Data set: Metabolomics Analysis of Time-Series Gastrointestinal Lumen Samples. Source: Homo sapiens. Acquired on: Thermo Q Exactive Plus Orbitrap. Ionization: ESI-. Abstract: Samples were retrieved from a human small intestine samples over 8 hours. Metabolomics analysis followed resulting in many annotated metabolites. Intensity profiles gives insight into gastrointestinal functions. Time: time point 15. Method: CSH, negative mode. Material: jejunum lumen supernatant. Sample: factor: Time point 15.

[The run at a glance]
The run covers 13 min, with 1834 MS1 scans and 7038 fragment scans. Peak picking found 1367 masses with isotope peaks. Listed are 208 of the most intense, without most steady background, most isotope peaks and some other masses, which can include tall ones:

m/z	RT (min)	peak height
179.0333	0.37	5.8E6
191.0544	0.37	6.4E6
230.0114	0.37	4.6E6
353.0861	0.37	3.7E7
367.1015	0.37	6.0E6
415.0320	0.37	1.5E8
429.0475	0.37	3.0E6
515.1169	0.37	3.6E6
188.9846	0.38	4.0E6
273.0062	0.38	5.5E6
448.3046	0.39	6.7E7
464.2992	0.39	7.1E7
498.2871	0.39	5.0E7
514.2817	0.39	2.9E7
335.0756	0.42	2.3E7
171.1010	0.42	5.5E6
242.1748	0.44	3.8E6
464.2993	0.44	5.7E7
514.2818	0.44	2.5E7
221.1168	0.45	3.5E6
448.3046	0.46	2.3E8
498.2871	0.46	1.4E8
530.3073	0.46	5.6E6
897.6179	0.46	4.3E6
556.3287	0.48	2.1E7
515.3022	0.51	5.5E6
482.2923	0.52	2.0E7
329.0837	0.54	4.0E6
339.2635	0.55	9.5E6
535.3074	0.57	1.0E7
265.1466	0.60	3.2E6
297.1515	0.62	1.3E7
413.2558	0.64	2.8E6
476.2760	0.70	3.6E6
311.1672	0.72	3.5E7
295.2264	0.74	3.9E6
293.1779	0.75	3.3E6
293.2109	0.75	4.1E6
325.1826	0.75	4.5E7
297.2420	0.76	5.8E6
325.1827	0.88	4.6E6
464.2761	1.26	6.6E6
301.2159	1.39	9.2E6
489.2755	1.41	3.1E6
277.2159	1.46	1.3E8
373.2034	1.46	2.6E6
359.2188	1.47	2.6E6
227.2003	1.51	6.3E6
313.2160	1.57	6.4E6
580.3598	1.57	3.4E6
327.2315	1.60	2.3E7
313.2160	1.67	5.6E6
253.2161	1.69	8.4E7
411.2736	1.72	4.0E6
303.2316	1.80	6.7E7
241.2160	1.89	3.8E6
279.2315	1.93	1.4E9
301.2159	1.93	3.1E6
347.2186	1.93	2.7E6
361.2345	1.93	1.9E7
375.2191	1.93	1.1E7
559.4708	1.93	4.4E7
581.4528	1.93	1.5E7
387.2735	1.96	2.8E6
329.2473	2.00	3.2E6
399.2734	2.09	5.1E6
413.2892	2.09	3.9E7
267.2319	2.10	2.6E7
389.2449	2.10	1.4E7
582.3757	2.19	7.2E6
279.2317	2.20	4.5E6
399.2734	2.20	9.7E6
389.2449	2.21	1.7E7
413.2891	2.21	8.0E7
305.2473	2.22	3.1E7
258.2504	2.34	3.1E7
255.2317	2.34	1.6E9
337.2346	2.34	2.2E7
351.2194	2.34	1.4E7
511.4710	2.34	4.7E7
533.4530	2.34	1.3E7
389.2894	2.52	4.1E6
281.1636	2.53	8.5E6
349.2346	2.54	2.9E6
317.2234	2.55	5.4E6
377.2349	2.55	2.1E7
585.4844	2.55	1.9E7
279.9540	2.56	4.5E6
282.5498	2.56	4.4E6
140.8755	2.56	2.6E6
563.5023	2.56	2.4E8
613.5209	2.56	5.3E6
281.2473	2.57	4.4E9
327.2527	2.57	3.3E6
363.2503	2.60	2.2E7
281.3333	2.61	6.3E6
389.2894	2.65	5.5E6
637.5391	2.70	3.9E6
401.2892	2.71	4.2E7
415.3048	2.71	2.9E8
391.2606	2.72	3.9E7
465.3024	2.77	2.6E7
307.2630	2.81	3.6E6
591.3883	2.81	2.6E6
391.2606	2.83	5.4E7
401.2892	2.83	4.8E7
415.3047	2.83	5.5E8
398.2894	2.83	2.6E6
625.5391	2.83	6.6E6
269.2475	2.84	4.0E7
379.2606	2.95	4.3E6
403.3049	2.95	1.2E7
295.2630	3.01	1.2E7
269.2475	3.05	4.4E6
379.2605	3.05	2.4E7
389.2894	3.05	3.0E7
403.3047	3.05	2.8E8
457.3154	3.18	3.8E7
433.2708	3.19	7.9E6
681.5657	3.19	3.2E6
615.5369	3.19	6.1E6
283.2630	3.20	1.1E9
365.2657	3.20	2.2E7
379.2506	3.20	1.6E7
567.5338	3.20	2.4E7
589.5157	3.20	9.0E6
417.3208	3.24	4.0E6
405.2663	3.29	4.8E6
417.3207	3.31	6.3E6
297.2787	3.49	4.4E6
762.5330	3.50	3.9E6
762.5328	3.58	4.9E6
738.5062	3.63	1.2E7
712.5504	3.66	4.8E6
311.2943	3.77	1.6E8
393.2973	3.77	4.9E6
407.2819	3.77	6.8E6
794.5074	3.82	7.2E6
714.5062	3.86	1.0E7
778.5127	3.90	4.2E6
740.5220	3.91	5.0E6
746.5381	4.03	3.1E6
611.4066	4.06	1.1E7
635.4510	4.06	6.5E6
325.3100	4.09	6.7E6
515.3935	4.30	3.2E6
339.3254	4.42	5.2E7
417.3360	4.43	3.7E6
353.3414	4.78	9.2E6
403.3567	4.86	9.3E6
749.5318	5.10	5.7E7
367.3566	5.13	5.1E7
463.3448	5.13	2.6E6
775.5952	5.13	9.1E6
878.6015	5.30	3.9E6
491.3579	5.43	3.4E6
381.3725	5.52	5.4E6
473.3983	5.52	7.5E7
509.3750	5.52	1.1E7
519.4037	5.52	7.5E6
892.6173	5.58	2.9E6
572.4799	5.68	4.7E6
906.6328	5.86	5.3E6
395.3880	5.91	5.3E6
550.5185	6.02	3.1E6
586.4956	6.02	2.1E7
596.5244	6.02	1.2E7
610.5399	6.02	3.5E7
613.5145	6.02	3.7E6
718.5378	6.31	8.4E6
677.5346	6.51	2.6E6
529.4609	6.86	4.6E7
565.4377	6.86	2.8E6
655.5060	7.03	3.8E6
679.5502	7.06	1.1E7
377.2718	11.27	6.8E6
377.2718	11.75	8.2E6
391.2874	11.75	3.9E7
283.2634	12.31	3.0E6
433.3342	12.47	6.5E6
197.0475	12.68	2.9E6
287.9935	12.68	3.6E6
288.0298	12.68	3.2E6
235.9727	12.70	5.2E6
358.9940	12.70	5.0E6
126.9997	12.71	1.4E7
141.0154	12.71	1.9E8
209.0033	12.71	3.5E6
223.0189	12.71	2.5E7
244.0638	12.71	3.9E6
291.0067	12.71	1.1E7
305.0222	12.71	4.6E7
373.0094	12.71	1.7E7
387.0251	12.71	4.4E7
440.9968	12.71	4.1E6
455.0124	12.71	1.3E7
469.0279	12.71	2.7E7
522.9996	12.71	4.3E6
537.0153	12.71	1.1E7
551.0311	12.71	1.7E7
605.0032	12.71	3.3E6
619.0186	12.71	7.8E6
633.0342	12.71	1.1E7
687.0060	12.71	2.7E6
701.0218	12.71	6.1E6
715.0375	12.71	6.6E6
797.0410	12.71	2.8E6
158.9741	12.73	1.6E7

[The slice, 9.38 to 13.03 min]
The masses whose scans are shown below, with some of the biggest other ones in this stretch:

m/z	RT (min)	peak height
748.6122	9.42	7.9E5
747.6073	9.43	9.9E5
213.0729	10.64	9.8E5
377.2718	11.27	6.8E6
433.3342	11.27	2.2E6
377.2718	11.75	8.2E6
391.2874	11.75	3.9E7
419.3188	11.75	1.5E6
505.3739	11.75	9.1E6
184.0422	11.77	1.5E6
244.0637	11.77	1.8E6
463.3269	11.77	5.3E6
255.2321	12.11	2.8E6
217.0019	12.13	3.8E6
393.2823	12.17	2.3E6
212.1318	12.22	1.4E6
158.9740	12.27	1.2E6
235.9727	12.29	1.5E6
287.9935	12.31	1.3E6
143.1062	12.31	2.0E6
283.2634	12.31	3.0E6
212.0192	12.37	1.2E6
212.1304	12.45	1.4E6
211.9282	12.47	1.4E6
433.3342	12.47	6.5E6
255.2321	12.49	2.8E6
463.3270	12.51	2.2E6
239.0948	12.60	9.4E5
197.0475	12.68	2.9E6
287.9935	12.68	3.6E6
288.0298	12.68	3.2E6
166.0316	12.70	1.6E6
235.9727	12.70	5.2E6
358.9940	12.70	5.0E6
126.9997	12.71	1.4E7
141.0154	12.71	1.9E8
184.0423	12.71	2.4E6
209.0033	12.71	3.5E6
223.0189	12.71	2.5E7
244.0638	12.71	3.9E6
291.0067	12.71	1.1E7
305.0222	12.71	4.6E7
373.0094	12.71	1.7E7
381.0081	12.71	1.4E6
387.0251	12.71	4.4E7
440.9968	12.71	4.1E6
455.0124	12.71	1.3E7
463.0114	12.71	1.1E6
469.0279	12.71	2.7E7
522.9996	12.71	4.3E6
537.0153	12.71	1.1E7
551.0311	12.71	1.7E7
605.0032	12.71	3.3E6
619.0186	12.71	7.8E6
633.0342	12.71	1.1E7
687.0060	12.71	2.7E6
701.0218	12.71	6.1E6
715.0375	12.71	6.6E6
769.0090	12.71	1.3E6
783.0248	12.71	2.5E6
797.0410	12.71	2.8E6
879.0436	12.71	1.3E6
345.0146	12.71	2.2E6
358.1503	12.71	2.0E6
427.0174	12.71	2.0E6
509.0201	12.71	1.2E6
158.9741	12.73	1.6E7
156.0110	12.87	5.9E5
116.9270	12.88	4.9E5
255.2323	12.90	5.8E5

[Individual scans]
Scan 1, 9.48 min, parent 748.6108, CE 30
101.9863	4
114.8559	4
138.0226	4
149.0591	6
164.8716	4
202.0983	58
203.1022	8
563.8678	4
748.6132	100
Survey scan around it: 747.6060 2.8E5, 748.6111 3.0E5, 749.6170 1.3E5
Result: Ion formula probably C53H79O2-. The selected precursor is its M+1 isotope peak. Confidence 0.69.

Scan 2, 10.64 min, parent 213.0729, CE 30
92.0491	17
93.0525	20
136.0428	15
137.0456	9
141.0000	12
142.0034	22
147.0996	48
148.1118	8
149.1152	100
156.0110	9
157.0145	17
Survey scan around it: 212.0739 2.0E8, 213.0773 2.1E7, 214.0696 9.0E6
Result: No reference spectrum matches. No confident formula. The spectrum may be mixed.

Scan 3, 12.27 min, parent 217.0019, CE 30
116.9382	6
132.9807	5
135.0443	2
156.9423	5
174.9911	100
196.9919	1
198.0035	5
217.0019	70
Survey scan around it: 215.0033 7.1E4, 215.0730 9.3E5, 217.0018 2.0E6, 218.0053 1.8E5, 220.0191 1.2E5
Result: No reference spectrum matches. Candidate ion formulas, none certain: C4H11O6P2- 0.23. Mass differences fit C2H2O to 174.9911.

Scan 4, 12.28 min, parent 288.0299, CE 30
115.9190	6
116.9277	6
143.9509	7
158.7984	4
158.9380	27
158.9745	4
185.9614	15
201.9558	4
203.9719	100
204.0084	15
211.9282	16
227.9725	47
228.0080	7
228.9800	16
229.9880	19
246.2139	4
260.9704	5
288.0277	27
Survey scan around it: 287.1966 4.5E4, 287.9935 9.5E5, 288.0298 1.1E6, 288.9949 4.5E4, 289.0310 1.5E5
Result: Reads as inorganic or metal-containing ion. Confidence 0.80.

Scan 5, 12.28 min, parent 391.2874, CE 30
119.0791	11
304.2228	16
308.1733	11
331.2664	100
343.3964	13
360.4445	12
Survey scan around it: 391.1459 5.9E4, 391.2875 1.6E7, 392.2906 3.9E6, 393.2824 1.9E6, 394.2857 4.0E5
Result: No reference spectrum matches. Candidate ion formulas, none certain: C21H43O4S- 0.16. Mass differences fit C2H4O2 to 331.2664.

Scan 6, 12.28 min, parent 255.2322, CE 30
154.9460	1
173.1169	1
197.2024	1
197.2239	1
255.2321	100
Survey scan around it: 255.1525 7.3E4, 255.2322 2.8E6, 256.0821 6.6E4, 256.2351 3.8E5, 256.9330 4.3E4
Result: Ion formula C16H31O2-; adduct and structure open.

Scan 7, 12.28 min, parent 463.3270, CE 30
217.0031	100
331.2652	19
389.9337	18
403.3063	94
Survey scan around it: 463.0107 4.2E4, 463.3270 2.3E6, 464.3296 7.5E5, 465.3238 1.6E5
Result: Ion formula probably C24H47O8-. A better scan would help confirm this. Some main peaks are unassigned, so the spectrum may be mixed.

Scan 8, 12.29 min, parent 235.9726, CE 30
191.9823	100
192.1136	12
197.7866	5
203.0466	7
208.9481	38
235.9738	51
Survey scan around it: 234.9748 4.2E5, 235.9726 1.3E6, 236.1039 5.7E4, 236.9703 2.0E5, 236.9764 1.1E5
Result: Reads as inorganic or metal-containing ion. Confidence 0.80.

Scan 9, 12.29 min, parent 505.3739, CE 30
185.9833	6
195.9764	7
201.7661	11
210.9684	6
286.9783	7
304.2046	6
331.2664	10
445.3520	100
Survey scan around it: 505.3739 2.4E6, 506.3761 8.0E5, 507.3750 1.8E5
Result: Ion formula probably C27H53O8-. A better scan would help confirm this. Confidence 0.86.
Annotated peaks: 445.3520 C25H49O6- (loss of C2H4O2)

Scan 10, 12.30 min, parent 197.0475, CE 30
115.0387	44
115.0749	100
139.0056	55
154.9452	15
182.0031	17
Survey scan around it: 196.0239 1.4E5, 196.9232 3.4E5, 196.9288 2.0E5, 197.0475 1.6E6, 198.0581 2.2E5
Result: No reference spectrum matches. Candidate ion formulas, none certain: C6H13O5S- 0.49.

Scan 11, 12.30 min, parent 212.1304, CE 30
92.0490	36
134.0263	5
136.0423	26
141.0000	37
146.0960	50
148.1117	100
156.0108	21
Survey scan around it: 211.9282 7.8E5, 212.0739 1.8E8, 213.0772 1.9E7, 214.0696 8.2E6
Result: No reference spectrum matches. No confident formula. The spectrum may be mixed.

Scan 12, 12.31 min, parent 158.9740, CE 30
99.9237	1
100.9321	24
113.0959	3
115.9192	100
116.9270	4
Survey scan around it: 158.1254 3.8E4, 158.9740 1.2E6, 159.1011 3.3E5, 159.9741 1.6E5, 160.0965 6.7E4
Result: Reads as inorganic or metal-containing ion. Confidence 0.80.

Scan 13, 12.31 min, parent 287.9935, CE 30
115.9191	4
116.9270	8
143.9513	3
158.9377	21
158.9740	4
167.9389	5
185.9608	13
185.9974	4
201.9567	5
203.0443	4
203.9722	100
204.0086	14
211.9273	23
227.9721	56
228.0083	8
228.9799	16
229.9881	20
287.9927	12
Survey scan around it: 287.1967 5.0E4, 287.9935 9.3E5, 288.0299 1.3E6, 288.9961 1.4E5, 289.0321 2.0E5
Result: Reads as inorganic or metal-containing ion. Confidence 0.80. The spectrum may be mixed.

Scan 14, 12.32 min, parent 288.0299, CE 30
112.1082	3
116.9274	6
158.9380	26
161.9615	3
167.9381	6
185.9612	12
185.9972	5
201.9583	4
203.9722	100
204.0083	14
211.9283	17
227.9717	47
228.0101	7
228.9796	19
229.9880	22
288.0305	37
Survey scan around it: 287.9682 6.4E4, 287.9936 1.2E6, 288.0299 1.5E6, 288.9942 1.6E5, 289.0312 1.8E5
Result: Reads as inorganic or metal-containing ion. Confidence 0.80.

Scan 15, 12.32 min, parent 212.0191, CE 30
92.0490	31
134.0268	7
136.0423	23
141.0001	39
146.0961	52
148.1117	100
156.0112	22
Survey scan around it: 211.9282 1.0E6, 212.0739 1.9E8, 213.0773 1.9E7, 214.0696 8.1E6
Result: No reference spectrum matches. No confident formula. The spectrum may be mixed.

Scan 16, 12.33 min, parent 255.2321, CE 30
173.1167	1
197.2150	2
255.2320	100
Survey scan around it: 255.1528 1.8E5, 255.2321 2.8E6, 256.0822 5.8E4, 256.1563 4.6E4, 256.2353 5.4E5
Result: Ion formula C16H31O2-; adduct and structure open. A better scan would help confirm this.

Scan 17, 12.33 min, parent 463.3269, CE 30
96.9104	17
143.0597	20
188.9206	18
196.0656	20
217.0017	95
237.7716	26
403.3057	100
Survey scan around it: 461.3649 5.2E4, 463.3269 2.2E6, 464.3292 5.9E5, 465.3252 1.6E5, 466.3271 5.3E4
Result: Ion formula probably C24H47O8-. A better scan would help confirm this. Some main peaks are unassigned, so the spectrum may be mixed.

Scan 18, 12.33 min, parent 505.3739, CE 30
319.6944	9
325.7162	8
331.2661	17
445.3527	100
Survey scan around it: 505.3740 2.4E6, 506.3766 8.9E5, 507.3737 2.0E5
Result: Ion formula probably C27H53O8-. Confidence 0.88.
Annotated peaks: 445.3527 C25H49O6- (loss of C2H4O2)

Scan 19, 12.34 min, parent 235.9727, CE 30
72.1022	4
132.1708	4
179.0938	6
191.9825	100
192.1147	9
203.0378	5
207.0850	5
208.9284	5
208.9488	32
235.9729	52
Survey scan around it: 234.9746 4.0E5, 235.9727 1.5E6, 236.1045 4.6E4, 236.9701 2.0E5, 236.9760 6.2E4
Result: Reads as inorganic or metal-containing ion. Confidence 0.80.

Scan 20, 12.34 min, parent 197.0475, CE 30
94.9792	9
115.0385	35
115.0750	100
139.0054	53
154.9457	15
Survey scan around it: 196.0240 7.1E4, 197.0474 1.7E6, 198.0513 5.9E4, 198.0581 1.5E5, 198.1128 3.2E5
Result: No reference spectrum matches. Candidate ion formulas, none certain: C6H13O5S- 0.73. If right, neutral C6H14O5S, [M-H]-. Under C6H13O5S-: peaks explained: 139.0054 C3H7O4S-, 115.0750 C6H11O2-, 115.0385 C5H7O3-, 94.9792 CH3O3S-.

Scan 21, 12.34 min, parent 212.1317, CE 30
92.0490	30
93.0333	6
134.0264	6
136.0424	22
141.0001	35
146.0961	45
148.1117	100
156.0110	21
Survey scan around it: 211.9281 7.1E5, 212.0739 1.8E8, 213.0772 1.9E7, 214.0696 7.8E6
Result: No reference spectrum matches. No confident formula. The spectrum may be mixed.

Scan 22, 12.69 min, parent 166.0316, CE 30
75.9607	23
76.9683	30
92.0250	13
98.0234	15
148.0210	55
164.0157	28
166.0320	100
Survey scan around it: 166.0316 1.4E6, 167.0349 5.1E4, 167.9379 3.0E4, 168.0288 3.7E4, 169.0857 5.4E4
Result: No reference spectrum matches. No confident formula. Mass differences fit H2O to 148.0210.

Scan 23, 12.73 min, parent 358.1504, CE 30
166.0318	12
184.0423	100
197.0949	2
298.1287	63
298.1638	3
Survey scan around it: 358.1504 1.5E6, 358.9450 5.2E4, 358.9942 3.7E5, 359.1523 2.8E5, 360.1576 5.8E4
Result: Level 4: C17H28NO3S2-.
Annotated peaks: 298.1287 C15H24NOS2- (loss of C2H4O2); 184.0423 C8H10NO2S-; 166.0318 C8H8NOS-

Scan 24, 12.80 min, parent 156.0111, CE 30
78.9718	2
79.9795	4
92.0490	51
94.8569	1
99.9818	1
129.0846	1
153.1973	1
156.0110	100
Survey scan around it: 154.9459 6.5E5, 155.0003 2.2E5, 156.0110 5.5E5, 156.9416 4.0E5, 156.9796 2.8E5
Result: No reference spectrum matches. Candidate ion formulas, none certain: C6H6NO2S- 0.60. If right, neutral C6H7NO2S, [M-H]-.

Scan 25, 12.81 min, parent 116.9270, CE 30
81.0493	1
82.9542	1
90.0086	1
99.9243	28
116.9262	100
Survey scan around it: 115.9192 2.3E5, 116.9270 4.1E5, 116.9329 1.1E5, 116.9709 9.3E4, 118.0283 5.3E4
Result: Reads as inorganic or metal-containing ion. Confidence 0.65.

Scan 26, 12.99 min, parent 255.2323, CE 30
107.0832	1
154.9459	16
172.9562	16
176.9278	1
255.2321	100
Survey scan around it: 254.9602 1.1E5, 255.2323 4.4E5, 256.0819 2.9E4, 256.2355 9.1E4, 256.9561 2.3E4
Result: Ion formula probably C16H31O2-.

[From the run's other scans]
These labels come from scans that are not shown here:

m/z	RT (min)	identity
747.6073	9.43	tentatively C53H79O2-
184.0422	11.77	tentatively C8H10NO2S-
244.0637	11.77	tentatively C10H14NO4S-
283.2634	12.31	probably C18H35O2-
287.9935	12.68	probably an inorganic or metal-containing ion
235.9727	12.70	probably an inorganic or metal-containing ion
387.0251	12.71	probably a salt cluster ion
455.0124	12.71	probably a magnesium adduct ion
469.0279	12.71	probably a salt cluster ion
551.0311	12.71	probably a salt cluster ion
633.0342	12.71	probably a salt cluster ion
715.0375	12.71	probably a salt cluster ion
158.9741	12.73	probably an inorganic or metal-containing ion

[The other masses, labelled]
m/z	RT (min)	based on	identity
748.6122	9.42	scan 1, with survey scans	probably an isotope peak of 747.6073
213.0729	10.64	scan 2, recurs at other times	unknown (perhaps background, or a peak's tail)
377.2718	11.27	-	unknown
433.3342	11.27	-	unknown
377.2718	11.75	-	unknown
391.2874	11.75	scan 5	unknown
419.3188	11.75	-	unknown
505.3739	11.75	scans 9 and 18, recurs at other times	tentatively C27H53O8- (perhaps background, or a peak's tail)
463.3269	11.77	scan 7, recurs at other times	tentatively C24H47O8- (the spectrum may be mixed) (perhaps background, or a peak's tail)
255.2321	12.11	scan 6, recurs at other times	probably C16H31O2- (perhaps background, or a peak's tail)
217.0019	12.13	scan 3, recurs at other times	unknown (perhaps background, or a peak's tail)
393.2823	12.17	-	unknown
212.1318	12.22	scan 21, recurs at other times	unknown (perhaps background, or a peak's tail)
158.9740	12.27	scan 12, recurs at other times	probably an inorganic or metal-containing ion (perhaps background, or a peak's tail)
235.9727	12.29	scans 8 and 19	probably an inorganic or metal-containing ion
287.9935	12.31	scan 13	probably an inorganic or metal-containing ion
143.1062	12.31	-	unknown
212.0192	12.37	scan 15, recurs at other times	unknown (perhaps background, or a peak's tail)
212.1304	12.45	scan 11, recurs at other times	unknown (perhaps background, or a peak's tail)
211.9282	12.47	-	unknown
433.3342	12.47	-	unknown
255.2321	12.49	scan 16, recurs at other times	probably C16H31O2- (perhaps background, or a peak's tail)
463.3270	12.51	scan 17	tentatively C24H47O8- (the spectrum may be mixed)
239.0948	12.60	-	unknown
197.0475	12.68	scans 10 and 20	unknown
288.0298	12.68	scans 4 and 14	probably an inorganic or metal-containing ion
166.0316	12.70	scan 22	unknown
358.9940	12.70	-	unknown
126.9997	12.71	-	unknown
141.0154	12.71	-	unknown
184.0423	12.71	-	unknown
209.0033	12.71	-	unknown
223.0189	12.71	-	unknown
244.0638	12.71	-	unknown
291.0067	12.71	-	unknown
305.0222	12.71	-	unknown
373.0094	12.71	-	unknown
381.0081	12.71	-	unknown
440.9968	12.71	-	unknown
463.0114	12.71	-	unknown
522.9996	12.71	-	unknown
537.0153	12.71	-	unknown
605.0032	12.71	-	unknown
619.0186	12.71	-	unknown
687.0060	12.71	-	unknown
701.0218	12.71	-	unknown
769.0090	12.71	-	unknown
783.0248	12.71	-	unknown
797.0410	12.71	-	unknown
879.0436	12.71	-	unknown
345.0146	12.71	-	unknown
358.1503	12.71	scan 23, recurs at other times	C17H28NO3S2- (perhaps background, or a peak's tail)
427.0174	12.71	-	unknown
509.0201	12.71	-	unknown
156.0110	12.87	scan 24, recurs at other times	unknown (perhaps background, or a peak's tail)
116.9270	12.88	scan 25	probably an inorganic or metal-containing ion
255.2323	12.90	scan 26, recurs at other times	tentatively C16H31O2- (perhaps background, or a peak's tail)